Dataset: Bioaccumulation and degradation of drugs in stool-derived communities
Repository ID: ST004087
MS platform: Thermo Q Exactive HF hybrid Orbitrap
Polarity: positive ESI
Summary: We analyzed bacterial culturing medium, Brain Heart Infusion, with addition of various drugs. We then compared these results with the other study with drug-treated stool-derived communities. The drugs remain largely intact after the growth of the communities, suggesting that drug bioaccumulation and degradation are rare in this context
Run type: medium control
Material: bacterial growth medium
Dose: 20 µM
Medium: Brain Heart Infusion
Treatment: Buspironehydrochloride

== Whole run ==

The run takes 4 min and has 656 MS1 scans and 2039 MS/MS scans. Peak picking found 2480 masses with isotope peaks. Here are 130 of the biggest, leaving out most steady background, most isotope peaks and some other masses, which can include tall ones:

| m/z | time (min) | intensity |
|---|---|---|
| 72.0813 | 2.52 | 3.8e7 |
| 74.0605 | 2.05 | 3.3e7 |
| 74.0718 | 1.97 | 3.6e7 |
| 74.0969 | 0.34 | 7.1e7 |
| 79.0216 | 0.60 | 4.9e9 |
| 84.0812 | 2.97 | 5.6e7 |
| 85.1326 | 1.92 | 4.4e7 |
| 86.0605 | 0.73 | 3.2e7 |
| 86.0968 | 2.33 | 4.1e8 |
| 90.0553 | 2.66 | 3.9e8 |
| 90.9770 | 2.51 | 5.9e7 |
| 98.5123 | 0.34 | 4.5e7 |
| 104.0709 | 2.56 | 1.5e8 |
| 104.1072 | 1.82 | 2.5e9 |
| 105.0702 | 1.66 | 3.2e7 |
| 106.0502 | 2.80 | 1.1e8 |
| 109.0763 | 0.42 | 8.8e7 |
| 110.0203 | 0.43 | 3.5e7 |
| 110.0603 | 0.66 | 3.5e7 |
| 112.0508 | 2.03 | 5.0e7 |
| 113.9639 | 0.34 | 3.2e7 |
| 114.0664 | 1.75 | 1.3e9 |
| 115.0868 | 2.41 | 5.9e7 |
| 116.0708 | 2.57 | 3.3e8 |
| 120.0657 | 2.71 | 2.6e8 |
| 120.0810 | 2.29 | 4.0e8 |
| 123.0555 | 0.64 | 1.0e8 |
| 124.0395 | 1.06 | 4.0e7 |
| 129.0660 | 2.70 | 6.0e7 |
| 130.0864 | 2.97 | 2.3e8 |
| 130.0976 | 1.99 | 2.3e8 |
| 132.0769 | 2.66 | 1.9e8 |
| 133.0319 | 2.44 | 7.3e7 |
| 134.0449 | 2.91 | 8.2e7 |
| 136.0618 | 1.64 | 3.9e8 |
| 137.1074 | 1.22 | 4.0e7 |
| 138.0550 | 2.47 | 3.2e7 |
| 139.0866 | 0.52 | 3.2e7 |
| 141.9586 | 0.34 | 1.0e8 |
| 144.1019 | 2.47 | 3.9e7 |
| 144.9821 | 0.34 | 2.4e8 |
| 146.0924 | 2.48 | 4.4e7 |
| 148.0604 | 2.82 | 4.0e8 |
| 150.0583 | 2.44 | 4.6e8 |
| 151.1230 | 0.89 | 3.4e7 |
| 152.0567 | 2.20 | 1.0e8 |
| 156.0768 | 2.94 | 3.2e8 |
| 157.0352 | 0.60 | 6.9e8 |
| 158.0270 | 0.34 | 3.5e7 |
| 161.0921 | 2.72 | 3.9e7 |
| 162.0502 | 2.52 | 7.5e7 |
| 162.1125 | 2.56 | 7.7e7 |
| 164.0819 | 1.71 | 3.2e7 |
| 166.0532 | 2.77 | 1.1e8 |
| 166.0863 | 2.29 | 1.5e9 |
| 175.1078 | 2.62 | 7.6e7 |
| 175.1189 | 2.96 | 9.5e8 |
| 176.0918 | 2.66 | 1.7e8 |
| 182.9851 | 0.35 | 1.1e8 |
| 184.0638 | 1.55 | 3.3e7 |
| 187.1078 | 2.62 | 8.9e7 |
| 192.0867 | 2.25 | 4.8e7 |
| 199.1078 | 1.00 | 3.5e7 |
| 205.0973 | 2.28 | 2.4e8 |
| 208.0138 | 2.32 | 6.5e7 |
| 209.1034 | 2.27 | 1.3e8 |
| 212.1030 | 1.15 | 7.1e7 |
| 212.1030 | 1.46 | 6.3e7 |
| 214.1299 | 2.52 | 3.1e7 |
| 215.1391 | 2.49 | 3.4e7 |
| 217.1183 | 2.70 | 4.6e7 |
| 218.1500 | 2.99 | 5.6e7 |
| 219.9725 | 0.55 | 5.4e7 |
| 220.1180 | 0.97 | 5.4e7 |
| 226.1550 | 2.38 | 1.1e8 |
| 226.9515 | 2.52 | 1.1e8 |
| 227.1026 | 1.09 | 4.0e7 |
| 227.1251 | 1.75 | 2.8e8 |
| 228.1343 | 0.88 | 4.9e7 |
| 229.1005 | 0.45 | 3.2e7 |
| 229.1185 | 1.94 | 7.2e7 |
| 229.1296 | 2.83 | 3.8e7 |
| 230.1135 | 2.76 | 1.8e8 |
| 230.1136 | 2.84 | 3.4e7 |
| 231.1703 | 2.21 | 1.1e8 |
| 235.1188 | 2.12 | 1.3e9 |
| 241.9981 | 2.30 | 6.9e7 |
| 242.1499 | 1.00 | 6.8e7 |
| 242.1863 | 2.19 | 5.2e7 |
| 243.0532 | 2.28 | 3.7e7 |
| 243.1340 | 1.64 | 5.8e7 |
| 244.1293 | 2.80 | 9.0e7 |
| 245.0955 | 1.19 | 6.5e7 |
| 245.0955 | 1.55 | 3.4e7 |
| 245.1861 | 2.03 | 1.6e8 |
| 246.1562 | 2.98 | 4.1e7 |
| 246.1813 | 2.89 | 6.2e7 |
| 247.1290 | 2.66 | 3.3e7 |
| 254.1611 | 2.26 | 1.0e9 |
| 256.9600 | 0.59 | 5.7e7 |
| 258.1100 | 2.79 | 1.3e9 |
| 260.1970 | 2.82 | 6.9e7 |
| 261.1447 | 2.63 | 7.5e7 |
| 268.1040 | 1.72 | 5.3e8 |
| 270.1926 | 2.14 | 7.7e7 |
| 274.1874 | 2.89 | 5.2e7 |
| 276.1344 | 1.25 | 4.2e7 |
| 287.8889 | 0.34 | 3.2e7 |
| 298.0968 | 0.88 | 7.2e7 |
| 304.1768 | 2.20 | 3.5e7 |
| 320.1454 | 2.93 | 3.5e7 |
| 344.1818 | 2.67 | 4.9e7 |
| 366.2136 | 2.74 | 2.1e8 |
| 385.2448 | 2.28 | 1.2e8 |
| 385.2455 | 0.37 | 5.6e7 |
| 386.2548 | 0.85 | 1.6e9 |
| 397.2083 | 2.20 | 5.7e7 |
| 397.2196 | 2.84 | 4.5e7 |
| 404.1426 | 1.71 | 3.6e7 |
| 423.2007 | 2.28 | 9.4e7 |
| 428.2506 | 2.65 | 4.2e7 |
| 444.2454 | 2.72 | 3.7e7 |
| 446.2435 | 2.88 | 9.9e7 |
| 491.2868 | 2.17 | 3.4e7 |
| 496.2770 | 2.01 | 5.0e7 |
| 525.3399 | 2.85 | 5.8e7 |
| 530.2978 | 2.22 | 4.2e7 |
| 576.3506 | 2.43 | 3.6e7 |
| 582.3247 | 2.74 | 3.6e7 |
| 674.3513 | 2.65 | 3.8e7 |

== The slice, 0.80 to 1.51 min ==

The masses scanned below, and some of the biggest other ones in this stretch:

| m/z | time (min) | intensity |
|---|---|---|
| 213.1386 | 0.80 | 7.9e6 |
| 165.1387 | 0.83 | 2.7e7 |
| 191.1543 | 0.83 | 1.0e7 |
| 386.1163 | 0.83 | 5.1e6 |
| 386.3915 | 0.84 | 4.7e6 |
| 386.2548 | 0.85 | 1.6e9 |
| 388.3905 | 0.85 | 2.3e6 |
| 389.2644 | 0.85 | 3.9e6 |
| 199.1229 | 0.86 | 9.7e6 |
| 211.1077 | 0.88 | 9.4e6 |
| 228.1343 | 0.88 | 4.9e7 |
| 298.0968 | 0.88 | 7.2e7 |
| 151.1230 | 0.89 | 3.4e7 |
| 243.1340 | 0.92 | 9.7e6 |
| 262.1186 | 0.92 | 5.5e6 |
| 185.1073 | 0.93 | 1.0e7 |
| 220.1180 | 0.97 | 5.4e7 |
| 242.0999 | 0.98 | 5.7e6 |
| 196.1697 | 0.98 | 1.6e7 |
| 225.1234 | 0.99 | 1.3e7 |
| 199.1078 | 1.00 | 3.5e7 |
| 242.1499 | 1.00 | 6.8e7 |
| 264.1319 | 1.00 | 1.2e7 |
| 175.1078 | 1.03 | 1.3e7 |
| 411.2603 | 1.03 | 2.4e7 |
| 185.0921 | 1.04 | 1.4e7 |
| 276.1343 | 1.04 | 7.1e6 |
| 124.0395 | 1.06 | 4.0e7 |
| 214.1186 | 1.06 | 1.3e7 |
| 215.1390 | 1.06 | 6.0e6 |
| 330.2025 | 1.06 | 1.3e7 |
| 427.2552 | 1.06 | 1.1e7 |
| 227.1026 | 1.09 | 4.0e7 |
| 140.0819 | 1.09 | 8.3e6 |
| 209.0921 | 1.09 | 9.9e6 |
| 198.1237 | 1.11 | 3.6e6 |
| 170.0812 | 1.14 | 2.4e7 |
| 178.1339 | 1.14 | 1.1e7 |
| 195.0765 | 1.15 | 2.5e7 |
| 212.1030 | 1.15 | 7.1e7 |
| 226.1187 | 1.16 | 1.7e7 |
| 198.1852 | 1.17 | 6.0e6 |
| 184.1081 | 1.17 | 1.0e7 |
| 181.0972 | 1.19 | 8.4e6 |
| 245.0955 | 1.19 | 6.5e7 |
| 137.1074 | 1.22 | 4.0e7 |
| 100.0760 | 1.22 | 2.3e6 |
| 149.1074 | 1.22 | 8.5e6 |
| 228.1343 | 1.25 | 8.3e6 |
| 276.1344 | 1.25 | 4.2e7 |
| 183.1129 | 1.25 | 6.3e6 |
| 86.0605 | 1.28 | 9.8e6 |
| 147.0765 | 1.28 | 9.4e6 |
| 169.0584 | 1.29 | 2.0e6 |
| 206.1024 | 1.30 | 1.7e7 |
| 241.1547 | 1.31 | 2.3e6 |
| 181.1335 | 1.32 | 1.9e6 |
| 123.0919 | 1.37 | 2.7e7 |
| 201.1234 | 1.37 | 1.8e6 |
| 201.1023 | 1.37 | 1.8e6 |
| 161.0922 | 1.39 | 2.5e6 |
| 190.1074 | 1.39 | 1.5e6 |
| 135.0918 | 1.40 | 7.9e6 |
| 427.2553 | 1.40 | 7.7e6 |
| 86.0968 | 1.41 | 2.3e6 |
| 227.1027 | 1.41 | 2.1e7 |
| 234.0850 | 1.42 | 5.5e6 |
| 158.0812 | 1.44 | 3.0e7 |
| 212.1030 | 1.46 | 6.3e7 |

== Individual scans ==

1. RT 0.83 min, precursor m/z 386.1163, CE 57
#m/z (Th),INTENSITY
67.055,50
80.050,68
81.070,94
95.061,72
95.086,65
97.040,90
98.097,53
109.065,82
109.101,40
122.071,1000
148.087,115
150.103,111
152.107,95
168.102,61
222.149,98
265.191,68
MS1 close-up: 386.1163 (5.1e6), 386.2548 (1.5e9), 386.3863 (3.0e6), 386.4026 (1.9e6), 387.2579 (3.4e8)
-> Low-mass fragments fit 152.107 C9H14NO+, 150.103 C8H12N3+, 148.087 C8H10N3+, 122.071 C6H8N3+, 109.065 C7H9O+, 98.097 C6H12N+, 97.040 C4H5N2O+, 95.086 C7H11+, 95.061 C5H7N2+, 81.070 C6H9+, 80.050 C5H6N+, 67.055 C5H7+. The spectrum may be mixed.

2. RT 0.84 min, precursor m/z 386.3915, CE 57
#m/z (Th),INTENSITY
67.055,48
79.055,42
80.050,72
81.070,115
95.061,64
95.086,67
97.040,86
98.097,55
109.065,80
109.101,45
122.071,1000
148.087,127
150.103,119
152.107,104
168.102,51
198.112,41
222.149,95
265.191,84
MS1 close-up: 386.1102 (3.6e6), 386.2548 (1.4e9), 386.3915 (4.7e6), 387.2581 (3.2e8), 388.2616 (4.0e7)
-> Low-mass fragments fit 168.102 C9H14NO2+, 152.107 C9H14NO+, 150.103 C8H12N3+, 148.087 C8H10N3+, 122.071 C6H8N3+, 109.065 C7H9O+, 98.097 C6H12N+, 97.040 C4H5N2O+, 95.086 C7H11+, 95.061 C5H7N2+, 81.070 C6H9+, 80.050 C5H6N+. The spectrum may be mixed.

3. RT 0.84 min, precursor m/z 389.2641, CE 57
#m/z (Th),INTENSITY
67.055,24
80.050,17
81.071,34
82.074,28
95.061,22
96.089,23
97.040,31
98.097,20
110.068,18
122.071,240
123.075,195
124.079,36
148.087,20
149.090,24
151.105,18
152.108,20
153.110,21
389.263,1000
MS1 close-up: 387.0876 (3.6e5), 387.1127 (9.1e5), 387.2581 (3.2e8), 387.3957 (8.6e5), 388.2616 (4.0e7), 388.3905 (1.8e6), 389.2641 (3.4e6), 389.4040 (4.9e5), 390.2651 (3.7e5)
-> Low-mass fragments fit 122.071 C6H8N3+, 98.097 C6H12N+, 97.040 C4H5N2O+, 95.061 C5H7N2+, 81.071 C6H9+, 80.050 C5H6N+, 67.055 C5H7+.

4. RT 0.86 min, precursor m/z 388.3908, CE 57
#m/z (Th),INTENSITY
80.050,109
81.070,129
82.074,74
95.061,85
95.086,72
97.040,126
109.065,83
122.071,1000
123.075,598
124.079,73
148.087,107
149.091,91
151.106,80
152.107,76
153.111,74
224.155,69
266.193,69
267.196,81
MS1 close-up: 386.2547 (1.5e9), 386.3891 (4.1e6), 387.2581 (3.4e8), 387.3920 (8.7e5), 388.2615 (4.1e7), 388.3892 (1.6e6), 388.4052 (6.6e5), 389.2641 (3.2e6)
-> Low-mass fragments fit 152.107 C9H14NO+, 148.087 C8H10N3+, 122.071 C6H8N3+, 109.065 C7H9O+, 97.040 C4H5N2O+, 95.086 C7H11+, 95.061 C5H7N2+, 81.070 C6H9+, 80.050 C5H6N+. The spectrum may be mixed.

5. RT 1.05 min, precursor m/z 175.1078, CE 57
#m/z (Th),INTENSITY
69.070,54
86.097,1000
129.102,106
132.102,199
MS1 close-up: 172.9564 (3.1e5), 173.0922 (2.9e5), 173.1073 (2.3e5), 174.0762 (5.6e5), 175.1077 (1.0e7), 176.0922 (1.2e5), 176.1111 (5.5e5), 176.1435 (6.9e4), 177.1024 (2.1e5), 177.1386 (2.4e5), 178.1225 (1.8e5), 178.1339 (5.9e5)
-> Tentatively 2-(carbamoylamino)-3-methylpentanoic acid, CCC(C)C(NC(N)=O)C(=O)O or a related isomer (C7H14N2O3, [M+H]+). Likely class: Carboxylic acids and derivatives.
Ranked candidates for C7H14N2O3 [M+H]+:
2-(carbamoylamino)-3-methylpentanoic acid, CCC(C)C(NC(N)=O)C(=O)O: 0.40
CC(C)CC(NC(N)=O)C(=O)O: 0.04
something else: 0.56
Annotated peaks:
69.070 C5H9+
86.097 C5H12N+
129.102 C6H13N2O+
132.102 C6H14NO2+

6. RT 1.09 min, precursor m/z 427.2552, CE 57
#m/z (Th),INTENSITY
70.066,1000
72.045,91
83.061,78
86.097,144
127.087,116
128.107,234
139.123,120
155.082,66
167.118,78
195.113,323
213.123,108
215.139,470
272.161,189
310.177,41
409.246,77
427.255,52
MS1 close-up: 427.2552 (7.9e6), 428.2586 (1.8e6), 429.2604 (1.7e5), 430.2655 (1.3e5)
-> Likely formula C20H34N4O6 ([M+H]+, ion C20H35N4O6+). Likely class: Polypeptides.
Ranked candidates for C20H34N4O6 [M+H]+:
CC(=O)NC(CC(C)C)C(=O)NCC(=O)N1CCCC1C(=O)NC(C(=O)O)C(C)C (in silico): 0.12
something else: 0.88
Annotated peaks:
70.066 C4H8N+
72.045 C3H6NO+
83.061 C4H7N2+
86.097 C5H12N+
127.087 C6H11N2O+
128.107 C7H14NO+
139.123 C8H15N2+
155.082 C7H11N2O2+
167.118 C9H15N2O+
195.113 C10H15N2O2+
213.123 C10H17N2O3+
215.139 C10H19N2O3+
272.161 C12H22N3O4+
310.177 C15H24N3O4+
409.246 C20H33N4O5+
427.255 precursor

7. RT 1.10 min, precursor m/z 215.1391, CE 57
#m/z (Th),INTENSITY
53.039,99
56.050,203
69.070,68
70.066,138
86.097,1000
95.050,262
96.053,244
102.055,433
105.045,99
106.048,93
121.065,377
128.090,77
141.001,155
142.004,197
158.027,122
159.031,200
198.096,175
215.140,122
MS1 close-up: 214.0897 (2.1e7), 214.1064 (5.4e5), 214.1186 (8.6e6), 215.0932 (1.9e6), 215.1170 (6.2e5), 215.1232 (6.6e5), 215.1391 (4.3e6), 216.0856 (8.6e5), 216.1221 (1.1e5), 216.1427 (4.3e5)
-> Elutes with scan 6, whose fragments include this mass, so it may be a piece formed before the scan. From this scan alone: Likely formula C10H18N2O3 ([M+H]+, ion C10H19N2O3+).
Annotated peaks:
53.039 C4H5+
56.050 C3H6N+
69.070 C5H9+
70.066 C4H8N+
86.097 C5H12N+
95.050 C6H7O+
102.055 C4H8NO2+
105.045 C6H5N2+
121.065 C8H9O+
215.140 precursor

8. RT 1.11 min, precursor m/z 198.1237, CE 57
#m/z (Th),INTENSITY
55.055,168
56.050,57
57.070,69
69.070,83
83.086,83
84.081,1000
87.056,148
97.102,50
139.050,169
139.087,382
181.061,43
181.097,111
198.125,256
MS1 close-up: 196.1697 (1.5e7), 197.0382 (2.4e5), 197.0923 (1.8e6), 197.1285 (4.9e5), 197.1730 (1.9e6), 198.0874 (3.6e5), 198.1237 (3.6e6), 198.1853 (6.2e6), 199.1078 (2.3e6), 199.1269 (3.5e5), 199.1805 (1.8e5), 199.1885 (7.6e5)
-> Tentative composition C9H16N3O2+. The spectrum may be mixed.
Annotated peaks:
55.055 C4H7+
56.050 C3H6N+
57.070 C4H9+
69.070 C5H9+
83.086 C6H11+
84.081 C5H10N+
87.056 C3H7N2O+
97.102 C7H13+
139.050 C6H7N2O2+
139.087 C7H11N2O+
181.097 C9H13N2O2+
198.125 precursor

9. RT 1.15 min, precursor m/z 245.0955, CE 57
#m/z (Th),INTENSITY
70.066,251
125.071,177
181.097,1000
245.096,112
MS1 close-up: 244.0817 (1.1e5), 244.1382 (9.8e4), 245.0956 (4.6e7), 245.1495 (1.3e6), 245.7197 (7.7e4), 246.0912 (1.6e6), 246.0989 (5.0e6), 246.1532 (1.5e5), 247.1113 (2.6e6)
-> Tentatively Cyclo(L-Pro-OMet), C[S+]([O-])CCC1NC(=O)C2CCCN2C1=O or a related isomer (C10H16N2O3S, [M+H]+). Likely class: Carboxylic acids and derivatives.
Annotated peaks:
70.066 C4H8N+
125.071 C6H9N2O+
181.097 C9H13N2O2+
245.096 precursor

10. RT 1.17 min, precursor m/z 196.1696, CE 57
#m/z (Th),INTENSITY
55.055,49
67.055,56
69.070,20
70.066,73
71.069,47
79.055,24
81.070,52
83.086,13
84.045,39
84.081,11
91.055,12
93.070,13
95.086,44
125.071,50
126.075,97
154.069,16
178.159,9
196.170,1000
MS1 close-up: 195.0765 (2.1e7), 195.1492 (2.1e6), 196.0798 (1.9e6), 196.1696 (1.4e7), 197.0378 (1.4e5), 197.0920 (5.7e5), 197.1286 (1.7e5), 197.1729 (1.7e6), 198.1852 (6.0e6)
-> The ion is C12H22NO+.
Annotated peaks:
55.055 C4H7+
67.055 C5H7+
69.070 C5H9+
70.066 C4H8N+
79.055 C6H7+
81.070 C6H9+
83.086 C6H11+
84.045 C4H6NO+
84.081 C5H10N+
91.055 C7H7+
93.070 C7H9+
95.086 C7H11+
178.159 C12H20N+
196.170 precursor

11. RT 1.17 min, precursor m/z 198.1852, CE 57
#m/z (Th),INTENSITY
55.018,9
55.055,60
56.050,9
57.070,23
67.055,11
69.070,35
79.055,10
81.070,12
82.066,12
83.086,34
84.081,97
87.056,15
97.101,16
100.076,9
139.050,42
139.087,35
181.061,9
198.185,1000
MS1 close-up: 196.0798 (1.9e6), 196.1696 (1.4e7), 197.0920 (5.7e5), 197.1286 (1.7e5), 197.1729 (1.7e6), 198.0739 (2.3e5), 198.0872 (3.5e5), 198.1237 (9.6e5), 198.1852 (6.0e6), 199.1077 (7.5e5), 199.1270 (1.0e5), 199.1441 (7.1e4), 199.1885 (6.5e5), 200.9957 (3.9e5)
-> [M+H]+ of C12H23NO; best candidate, uncertain: Azacyclotridecan-2-one, O=C1CCCCCCCCCCCN1.
Ranked candidates:
Azacyclotridecan-2-one, O=C1CCCCCCCCCCCN1 as [M+H]+: 0.63
5-aminododecanoic acid, CCCCCCCC(N)CCCC(=O)O as [M+H-H2O]+: 0.03
something else: 0.34
Annotated peaks:
55.018 C3H3O+
55.055 C4H7+
56.050 C3H6N+
57.070 C4H9+
67.055 C5H7+
69.070 C5H9+
79.055 C6H7+
81.070 C6H9+
82.066 C5H8N+
83.086 C6H11+
84.081 C5H10N+
97.101 C7H13+
100.076 C5H10NO+
198.185 precursor

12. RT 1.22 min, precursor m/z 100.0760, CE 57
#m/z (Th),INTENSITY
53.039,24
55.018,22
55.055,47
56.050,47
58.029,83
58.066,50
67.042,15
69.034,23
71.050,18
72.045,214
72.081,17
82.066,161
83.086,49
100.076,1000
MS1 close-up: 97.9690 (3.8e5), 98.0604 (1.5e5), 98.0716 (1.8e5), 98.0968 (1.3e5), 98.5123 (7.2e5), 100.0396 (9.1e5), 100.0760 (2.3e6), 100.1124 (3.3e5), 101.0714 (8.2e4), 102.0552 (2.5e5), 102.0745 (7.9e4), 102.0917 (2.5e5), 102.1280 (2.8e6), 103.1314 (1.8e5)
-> The ion is C5H10NO+. May be an in-source fragment.
Annotated peaks:
53.039 C4H5+
55.018 C3H3O+
55.055 C4H7+
56.050 C3H6N+
58.029 C2H4NO+
58.066 C3H8N+
69.034 C4H5O+
71.050 C4H7O+
72.045 C3H6NO+
72.081 C4H10N+
82.066 C5H8N+
100.076 precursor

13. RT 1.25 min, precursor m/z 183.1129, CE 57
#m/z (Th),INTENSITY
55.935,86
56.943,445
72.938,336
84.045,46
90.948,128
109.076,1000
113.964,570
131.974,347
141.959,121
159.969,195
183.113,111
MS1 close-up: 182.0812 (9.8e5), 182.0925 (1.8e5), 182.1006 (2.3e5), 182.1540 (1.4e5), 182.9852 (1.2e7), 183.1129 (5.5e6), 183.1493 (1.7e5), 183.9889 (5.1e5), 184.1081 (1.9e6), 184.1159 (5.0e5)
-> Reads as inorganic or metal-containing ion. A better scan would help confirm this. The spectrum may be mixed.

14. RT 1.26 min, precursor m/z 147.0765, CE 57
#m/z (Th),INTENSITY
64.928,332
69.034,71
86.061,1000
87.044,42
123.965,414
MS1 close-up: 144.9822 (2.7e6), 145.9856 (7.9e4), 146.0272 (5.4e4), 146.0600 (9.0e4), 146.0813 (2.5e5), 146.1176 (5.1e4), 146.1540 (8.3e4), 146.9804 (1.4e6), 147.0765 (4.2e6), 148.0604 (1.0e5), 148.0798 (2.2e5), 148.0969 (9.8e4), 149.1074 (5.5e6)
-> [M+H]+ of C5H10N2O3; best candidate, uncertain: 4-Ureido-butyric acid, NC(=O)NCCCC(=O)O.
Ranked candidates for C5H10N2O3 [M+H]+:
4-Ureido-butyric acid, NC(=O)NCCCC(=O)O: 0.50
something else: 0.50
Annotated peaks:
69.034 C4H5O+
86.061 C4H8NO+
87.044 C4H7O2+

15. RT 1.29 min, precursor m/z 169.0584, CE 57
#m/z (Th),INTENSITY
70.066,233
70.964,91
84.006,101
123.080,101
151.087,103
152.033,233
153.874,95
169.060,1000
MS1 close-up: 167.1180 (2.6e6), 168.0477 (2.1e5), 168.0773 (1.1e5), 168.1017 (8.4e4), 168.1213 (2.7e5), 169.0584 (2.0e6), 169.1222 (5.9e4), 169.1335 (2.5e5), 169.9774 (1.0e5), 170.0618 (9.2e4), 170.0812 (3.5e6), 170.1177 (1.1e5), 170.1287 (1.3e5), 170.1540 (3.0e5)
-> Appears at about the same time as scan 14, and the two masses fit one molecule, C5H10N2O3, as [M+H]+ there and [M+Na]+ here. So this ion is probably C5H10N2NaO3+.
Annotated peaks:
70.066 C4H8N+
84.006 CH3NNaO2+
152.033 C5H7NNaO3+
169.060 precursor

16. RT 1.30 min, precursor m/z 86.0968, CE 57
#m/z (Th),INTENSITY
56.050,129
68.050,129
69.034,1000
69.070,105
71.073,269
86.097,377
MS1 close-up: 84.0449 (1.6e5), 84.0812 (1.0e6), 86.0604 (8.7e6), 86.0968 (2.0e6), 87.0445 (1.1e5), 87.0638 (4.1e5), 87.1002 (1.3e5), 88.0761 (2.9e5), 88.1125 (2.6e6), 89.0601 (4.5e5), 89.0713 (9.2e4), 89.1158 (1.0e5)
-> Tentative composition C5H12N+. The spectrum may be mixed.

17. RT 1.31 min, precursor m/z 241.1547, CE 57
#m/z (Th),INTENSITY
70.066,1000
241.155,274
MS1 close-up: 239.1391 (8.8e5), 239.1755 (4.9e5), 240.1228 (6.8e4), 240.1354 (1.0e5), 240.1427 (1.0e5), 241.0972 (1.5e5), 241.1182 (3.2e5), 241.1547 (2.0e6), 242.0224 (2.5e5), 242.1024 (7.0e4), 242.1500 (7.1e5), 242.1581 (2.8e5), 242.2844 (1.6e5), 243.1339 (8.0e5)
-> Likely formula C12H20N2O3 ([M+H]+, ion C12H21N2O3+). Likely class: Carboxylic acids and derivatives.
Ranked candidates for C12H20N2O3 [M+H]+:
O=C(NC1(C(=O)O)CCCCC1)C1CCCN1: 0.41
something else: 0.59
Annotated peaks:
70.066 C4H8N+
241.155 precursor

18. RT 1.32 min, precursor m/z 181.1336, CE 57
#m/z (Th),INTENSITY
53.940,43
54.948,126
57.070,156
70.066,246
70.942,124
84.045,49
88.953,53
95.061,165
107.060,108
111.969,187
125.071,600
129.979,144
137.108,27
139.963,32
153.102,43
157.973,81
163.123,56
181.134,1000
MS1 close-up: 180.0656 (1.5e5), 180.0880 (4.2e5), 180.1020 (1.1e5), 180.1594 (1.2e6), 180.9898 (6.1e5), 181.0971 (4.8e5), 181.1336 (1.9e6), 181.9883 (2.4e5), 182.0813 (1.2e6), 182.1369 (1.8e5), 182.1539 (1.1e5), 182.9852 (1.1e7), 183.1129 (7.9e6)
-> The ion is C10H17N2O+.
Annotated peaks:
57.070 C4H9+
70.066 C4H8N+
84.045 C4H6NO+
95.061 C5H7N2+
107.060 C6H7N2+
125.071 C6H9N2O+
137.108 C8H13N2+
153.102 C8H13N2O+
163.123 C10H15N2+
181.134 precursor

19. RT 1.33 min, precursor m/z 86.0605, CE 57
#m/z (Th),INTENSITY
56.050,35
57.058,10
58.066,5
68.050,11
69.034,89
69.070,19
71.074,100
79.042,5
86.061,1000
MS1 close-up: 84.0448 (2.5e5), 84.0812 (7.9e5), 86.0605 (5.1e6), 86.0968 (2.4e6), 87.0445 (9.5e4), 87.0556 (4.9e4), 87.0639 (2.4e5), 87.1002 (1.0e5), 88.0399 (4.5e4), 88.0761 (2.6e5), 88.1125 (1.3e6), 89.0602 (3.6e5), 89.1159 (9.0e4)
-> Comes out with scan 14, which has this ion among its fragments, so it may be a piece broken off in the ion source. From this scan alone: Tentative composition C4H8NO+.
Annotated peaks:
56.050 C3H6N+
58.066 C3H8N+
68.050 C4H6N+
69.034 C4H5O+
86.061 precursor

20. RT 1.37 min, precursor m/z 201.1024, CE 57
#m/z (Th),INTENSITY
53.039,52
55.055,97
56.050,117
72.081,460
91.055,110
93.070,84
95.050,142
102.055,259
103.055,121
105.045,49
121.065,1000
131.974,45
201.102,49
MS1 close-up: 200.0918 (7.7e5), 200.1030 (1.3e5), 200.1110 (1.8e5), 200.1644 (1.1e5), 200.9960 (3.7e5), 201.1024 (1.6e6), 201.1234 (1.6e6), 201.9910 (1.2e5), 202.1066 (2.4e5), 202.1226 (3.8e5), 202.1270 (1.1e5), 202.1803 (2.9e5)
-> Tentative composition C12H13N2O+. The spectrum may be mixed.
Annotated peaks:
53.039 C4H5+
55.055 C4H7+
56.050 C3H6N+
91.055 C7H7+
93.070 C7H9+
95.050 C6H7O+
103.055 C8H7+
105.045 C6H5N2+
121.065 C8H9O+
201.102 precursor

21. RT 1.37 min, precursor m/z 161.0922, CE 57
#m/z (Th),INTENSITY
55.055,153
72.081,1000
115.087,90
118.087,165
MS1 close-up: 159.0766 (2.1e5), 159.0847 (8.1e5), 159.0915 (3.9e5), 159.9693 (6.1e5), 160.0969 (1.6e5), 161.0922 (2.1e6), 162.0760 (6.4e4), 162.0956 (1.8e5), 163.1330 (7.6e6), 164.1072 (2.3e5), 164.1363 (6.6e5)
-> [M+H]+ of C6H12N2O3, probably N-carbamoyl-valine, CC(C)C(NC(N)=O)C(=O)O. Likely class: Carboxylic acids and derivatives.
Ranked candidates for C6H12N2O3 [M+H]+:
N-carbamoyl-valine, CC(C)C(NC(N)=O)C(=O)O: 0.80
something else: 0.20
Annotated peaks:
55.055 C4H7+
72.081 C4H10N+ valine immonium
115.087 C5H11N2O+
118.087 C5H12NO2+

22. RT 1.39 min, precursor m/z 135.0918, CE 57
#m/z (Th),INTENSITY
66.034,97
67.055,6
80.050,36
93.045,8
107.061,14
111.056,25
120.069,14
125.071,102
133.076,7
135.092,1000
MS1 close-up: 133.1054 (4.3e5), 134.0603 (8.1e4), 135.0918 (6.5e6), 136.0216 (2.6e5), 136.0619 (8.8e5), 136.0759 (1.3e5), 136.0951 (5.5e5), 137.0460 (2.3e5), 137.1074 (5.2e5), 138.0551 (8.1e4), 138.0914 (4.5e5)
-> Likely formula C8H10N2 ([M+H]+, ion C8H11N2+).
Ranked candidates for C8H10N2 [M+H]+:
5,6,7,8-tetrahydroquinoxaline, c1cnc2c(n1)CCCC2: 0.13
2-Allyl-6-methylpyrazine, C=CCc1cncc(C)n1: 0.06
something else: 0.81
Annotated peaks:
66.034 C4H4N+
67.055 C5H7+
80.050 C5H6N+
93.045 C5H5N2+
107.061 C6H7N2+
120.069 C7H8N2+•
135.092 precursor

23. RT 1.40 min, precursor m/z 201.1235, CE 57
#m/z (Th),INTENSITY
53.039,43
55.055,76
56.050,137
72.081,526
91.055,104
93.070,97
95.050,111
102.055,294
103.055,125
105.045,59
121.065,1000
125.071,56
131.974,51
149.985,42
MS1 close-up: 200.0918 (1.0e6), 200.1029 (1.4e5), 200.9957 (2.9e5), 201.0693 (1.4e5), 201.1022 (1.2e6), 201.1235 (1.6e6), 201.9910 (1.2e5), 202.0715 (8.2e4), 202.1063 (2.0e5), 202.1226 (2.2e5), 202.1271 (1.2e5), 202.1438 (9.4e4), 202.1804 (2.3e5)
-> Tentatively 1-(2-amino-3-methylbutanoyl)azetidine-2-carboxylic acid, CC(C)C(N)C(=O)N1CCC1C(=O)O or a related isomer (C9H16N2O3, [M+H]+). The spectrum may be mixed.
Annotated peaks:
53.039 C4H5+
55.055 C4H7+
56.050 C3H6N+
72.081 C4H10N+
91.055 C7H7+
93.070 C7H9+
95.050 C6H7O+
102.055 C4H8NO2+
103.055 C8H7+
105.045 C6H5N2+
121.065 C8H9O+
125.071 C6H9N2O+

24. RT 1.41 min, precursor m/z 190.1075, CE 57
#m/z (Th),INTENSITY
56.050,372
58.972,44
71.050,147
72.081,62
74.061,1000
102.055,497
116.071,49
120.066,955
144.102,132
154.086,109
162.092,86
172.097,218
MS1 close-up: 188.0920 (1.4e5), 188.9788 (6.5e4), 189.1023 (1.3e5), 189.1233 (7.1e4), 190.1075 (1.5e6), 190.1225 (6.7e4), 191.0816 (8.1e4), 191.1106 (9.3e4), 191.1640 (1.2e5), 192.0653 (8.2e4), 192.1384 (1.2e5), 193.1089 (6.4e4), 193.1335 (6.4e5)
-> The ion is C8H16NO4+. Likely class: Carboxylic acids and derivatives.
Annotated peaks:
56.050 C3H6N+
71.050 C4H7O+
72.081 C4H10N+
74.061 C3H8NO+
102.055 C4H8NO2+
116.071 C5H10NO2+
120.066 C4H10NO3+
144.102 C7H14NO2+
154.086 C8H12NO2+
172.097 C8H14NO3+

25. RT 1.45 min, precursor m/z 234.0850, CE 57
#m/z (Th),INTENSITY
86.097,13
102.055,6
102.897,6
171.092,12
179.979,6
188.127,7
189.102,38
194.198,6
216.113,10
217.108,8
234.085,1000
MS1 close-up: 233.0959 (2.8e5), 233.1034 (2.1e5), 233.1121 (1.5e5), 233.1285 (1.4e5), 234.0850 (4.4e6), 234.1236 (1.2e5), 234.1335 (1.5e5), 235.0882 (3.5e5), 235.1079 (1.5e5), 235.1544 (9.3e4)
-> The ion is C9H13N3NaO3+. Another ion of the same compound would help confirm this.

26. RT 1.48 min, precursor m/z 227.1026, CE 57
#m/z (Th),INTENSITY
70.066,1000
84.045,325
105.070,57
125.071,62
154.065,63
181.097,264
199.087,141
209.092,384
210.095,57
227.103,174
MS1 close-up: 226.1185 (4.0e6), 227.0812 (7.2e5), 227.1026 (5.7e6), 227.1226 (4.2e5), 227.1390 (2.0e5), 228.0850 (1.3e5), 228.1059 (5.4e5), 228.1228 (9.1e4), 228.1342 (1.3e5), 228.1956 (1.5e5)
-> Tentatively Cyclo(Pro-Glu), O=C(O)CCC1NC(=O)C2CCCN2C1=O or a related isomer (C10H14N2O4, [M+H]+). Likely class: Carboxylic acids and derivatives.
Annotated peaks:
70.066 C4H8N+
84.045 C4H6NO+
105.070 C8H9+
125.071 C6H9N2O+
181.097 C9H13N2O2+
209.092 C10H13N2O3+
227.103 precursor

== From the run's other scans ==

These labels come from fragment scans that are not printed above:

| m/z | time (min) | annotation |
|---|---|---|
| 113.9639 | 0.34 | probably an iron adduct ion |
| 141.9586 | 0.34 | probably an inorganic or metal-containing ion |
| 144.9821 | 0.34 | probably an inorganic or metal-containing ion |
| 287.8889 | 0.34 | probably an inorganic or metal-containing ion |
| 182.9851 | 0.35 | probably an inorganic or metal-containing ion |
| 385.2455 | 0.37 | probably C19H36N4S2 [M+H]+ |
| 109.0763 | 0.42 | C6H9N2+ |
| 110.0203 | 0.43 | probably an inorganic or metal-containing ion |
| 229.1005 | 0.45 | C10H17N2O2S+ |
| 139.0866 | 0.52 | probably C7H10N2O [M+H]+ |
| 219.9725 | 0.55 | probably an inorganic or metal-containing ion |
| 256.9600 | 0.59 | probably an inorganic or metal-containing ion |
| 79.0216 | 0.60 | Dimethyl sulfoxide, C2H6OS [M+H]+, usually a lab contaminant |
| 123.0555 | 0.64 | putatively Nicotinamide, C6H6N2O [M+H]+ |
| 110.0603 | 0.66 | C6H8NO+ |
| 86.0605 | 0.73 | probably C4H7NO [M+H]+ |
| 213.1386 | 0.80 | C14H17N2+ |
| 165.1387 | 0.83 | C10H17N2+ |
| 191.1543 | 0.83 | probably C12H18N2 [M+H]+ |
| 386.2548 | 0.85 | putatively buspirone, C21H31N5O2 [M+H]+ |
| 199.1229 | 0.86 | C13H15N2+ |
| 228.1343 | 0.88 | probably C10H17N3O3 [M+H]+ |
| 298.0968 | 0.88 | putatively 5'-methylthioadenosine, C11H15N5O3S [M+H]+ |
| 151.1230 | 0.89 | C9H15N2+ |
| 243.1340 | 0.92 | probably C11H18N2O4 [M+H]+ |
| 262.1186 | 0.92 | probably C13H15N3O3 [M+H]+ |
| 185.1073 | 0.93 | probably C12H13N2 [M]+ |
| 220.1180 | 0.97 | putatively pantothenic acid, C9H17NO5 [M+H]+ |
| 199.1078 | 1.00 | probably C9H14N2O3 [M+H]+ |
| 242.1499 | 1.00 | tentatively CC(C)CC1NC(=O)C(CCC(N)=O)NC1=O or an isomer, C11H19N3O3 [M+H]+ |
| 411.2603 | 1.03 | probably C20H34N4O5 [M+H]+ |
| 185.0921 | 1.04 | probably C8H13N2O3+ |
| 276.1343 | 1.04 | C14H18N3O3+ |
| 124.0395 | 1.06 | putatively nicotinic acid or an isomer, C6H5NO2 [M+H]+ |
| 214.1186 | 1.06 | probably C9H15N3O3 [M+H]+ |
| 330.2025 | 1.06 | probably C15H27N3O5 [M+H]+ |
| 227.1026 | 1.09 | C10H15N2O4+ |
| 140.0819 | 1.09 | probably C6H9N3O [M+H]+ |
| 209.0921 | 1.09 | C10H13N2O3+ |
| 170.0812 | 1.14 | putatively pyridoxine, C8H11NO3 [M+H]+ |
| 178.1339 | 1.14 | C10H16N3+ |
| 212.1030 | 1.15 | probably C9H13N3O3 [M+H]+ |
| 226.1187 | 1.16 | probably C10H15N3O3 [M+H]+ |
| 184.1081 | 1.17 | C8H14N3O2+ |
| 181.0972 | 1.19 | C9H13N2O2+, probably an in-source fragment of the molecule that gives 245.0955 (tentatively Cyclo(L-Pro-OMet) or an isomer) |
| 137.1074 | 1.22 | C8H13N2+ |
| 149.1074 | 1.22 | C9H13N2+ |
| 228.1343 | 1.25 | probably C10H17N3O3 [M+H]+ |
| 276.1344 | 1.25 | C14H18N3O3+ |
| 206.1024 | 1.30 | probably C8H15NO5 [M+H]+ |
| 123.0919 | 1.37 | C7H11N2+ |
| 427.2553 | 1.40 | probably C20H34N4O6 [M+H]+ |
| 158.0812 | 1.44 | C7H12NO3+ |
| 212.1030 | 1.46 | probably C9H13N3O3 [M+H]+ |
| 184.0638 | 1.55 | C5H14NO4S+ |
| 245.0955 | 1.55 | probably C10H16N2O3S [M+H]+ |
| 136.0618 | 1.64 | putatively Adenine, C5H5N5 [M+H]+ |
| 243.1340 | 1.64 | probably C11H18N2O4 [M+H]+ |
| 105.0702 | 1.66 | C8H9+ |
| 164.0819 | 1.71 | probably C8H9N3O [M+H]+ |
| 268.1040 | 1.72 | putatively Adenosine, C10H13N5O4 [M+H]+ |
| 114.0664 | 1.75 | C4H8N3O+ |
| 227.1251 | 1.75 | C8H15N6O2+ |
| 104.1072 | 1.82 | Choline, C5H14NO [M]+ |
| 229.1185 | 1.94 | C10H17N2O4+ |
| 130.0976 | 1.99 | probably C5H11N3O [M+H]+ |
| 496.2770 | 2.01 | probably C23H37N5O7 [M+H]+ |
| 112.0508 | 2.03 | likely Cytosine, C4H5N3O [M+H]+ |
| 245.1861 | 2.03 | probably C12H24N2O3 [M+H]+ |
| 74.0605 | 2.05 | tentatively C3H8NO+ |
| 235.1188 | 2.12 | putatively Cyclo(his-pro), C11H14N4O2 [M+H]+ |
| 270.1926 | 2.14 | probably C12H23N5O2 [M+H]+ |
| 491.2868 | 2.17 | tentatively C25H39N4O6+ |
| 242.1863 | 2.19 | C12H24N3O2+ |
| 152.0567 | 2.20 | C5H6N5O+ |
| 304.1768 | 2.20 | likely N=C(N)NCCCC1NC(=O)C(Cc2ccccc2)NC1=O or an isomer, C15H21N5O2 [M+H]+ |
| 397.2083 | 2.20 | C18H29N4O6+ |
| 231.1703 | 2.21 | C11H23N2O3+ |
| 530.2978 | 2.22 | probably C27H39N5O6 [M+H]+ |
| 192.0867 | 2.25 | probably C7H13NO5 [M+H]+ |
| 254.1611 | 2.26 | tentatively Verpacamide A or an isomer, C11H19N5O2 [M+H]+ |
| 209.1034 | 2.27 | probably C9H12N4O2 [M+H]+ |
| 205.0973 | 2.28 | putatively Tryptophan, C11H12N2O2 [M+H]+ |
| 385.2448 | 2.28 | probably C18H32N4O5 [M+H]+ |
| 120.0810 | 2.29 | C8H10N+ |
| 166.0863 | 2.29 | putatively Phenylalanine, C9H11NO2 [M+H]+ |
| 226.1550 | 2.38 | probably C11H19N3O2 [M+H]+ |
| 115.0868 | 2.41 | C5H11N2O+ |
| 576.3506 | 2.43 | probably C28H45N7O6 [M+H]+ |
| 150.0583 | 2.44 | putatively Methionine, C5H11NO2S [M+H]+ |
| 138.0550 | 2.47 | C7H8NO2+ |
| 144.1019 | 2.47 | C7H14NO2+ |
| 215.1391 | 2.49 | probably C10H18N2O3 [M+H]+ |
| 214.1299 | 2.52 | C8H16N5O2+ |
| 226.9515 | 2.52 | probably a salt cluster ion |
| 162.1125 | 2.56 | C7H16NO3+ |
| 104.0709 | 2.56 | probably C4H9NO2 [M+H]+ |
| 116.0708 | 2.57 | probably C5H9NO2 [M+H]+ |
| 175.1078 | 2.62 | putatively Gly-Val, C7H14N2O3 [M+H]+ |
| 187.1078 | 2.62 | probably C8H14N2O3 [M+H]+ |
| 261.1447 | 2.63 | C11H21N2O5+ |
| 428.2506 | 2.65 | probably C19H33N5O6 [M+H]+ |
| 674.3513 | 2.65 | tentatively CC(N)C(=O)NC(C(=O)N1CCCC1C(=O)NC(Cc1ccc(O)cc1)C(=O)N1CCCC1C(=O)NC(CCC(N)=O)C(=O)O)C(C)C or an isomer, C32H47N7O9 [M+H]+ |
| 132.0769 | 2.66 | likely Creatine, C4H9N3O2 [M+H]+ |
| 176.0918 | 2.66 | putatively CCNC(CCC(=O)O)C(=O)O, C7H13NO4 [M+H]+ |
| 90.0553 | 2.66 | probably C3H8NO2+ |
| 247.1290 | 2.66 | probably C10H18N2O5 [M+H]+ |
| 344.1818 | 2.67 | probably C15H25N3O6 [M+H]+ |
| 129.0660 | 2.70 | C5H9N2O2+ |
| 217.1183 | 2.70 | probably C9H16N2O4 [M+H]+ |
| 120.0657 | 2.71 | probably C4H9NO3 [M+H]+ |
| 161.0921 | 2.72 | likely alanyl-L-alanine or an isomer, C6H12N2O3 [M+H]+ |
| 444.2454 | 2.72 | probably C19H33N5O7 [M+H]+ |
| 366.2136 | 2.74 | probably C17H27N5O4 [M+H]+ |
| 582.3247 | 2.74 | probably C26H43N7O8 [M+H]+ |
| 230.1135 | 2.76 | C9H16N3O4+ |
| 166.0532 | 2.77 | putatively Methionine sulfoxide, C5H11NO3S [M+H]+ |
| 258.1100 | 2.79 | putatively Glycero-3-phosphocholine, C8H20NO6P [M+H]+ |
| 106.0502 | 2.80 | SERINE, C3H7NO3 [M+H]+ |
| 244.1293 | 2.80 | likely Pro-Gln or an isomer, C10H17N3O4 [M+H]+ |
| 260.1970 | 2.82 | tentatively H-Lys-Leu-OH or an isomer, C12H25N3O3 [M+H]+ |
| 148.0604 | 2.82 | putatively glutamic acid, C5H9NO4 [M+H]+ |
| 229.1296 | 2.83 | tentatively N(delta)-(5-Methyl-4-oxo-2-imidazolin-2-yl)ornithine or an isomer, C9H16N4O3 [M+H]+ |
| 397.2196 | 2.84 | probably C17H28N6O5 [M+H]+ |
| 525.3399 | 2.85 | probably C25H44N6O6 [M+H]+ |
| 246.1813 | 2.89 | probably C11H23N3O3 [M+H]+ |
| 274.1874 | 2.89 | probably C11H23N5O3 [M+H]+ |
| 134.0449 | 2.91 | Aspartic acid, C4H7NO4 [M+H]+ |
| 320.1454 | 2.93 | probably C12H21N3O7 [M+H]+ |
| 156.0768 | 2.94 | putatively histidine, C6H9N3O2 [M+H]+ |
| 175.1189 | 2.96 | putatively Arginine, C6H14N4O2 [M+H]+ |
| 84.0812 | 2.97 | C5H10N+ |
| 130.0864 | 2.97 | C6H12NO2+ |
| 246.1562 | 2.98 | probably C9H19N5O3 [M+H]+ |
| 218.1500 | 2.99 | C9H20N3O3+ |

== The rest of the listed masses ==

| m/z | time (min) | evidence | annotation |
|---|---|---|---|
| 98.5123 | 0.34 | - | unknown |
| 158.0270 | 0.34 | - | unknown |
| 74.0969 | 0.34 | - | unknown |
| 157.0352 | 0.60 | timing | probably [2M+H]+ of the molecule that gives 79.0216 (Dimethyl sulfoxide), usually a lab contaminant |
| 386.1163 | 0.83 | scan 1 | unknown |
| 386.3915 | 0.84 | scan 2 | unknown |
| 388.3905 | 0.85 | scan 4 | unknown |
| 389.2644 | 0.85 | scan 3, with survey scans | probably an isotope peak of 386.2548 |
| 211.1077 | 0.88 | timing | probably [M+H-NH3]+ of the molecule that gives 228.1343 (C10H17N3O3) |
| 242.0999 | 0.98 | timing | probably [M+Na]+ of the molecule that gives 220.1180 (putatively pantothenic acid) |
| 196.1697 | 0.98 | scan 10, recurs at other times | C12H22NO+ (perhaps background, or a peak's tail) |
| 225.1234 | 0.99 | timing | probably [M+H-NH3]+ of the molecule that gives 242.1499 (tentatively CC(C)CC1NC(=O)C(CCC(N)=O)NC1=O or an isomer) |
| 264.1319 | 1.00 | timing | probably [M+Na]+ of the molecule that gives 242.1499 (tentatively CC(C)CC1NC(=O)C(CCC(N)=O)NC1=O or an isomer) |
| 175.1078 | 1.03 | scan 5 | tentatively 2-(carbamoylamino)-3-methylpentanoic acid or an isomer, C7H14N2O3 [M+H]+ |
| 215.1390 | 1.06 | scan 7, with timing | C10H19N2O3+, probably an in-source fragment of the molecule that gives 427.2552 (C20H34N4O6) |
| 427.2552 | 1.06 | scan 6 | probably C20H34N4O6 [M+H]+ |
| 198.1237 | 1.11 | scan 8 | tentatively C9H16N3O2+ (the spectrum may be mixed) |
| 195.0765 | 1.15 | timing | probably [M+H-NH3]+ of the molecule that gives 212.1030 (C9H13N3O3) |
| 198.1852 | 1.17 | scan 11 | tentatively Azacyclotridecan-2-one, C12H23NO [M+H]+, usually a lab contaminant |
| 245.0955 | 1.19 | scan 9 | tentatively Cyclo(L-Pro-OMet) or an isomer, C10H16N2O3S [M+H]+ |
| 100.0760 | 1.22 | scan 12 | C5H10NO+ |
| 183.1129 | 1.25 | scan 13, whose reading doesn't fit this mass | unknown |
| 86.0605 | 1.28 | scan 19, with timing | C4H8NO+, probably an in-source fragment of the molecule that gives 147.0765 (tentatively 4-Ureido-butyric acid) |
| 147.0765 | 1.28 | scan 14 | tentatively 4-Ureido-butyric acid, C5H10N2O3 [M+H]+ |
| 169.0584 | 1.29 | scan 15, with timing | probably [M+Na]+ of the molecule that gives 147.0765 (tentatively 4-Ureido-butyric acid) |
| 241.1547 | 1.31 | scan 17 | probably C12H20N2O3 [M+H]+ |
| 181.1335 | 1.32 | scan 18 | C10H17N2O+ |
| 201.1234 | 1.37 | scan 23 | tentatively 1-(2-amino-3-methylbutanoyl)azetidine-2-carboxylic acid or an isomer, C9H16N2O3 [M+H]+ (the spectrum may be mixed) |
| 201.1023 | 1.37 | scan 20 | tentatively C12H13N2O+ (the spectrum may be mixed) |
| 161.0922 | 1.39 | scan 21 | likely N-carbamoyl-valine, C6H12N2O3 [M+H]+ |
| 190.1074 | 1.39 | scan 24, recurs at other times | C8H16NO4+ (perhaps background, or a peak's tail) |
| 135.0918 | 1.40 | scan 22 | probably C8H10N2 [M+H]+ |
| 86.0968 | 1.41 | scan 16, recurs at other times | tentatively C5H12N+ (the spectrum may be mixed) (perhaps background, or a peak's tail) |
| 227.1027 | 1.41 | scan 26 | tentatively Cyclo(Pro-Glu) or an isomer, C10H14N2O4 [M+H]+ |
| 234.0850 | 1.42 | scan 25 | probably C9H13N3NaO3+ |
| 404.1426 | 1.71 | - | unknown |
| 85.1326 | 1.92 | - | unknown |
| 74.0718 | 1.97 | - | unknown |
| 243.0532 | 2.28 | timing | probably [M+K]+ of the molecule that gives 205.0973 (putatively Tryptophan) |
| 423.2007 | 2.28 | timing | probably [M+K]+ of the molecule that gives 385.2448 (C18H32N4O5) |
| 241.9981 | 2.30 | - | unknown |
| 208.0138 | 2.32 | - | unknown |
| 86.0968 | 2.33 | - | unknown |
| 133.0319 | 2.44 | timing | probably [M+H-NH3]+ of the molecule that gives 150.0583 (putatively Methionine) |
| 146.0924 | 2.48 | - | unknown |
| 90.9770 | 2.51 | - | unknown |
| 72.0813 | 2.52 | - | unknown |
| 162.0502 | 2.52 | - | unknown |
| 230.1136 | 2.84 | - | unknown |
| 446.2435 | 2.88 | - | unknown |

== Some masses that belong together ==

- At 0.60 min, 2 masses probably come from one molecule, Dimethyl sulfoxide (C2H6OS), usually a lab contaminant: 79.0216 [M+H]+ and 157.0352 [2M+H]+.
- At 0.88 min, 2 masses probably come from one molecule, C10H17N3O3: 228.1343 [M+H]+ and 211.1077 [M+H-NH3]+.
- At 0.97 min, 2 masses probably come from one molecule, putatively pantothenic acid (C9H17NO5): 220.1180 [M+H]+ and 242.0999 [M+Na]+.
- At 1.00 min, 3 masses probably come from one molecule, tentatively CC(C)CC1NC(=O)C(CCC(N)=O)NC1=O or an isomer (C11H19N3O3): 242.1499 [M+H]+, 264.1319 [M+Na]+ and 225.1234 [M+H-NH3]+.
- At 1.06 min, 2 masses probably come from one molecule, C20H34N4O6: 427.2552 [M+H]+ and 215.1390 fragment.
- At 1.15 min, 2 masses probably come from one molecule, C9H13N3O3: 212.1030 [M+H]+ and 195.0765 [M+H-NH3]+.
- At 1.19 min, 2 masses probably come from one molecule, tentatively Cyclo(L-Pro-OMet) or an isomer (C10H16N2O3S): 245.0955 [M+H]+ and 181.0972 fragment.
- At 1.28 min, 3 masses probably come from one molecule, tentatively 4-Ureido-butyric acid (C5H10N2O3): 147.0765 [M+H]+, 169.0584 [M+Na]+ and 86.0605 fragment.
- At 2.28 min, 2 masses probably come from one molecule, putatively Tryptophan (C11H12N2O2): 205.0973 [M+H]+ and 243.0532 [M+K]+.
- At 2.28 min, 2 masses probably come from one molecule, C18H32N4O5: 385.2448 [M+H]+ and 423.2007 [M+K]+.
- At 2.44 min, 2 masses probably come from one molecule, putatively Methionine (C5H11NO2S): 150.0583 [M+H]+ and 133.0319 [M+H-NH3]+.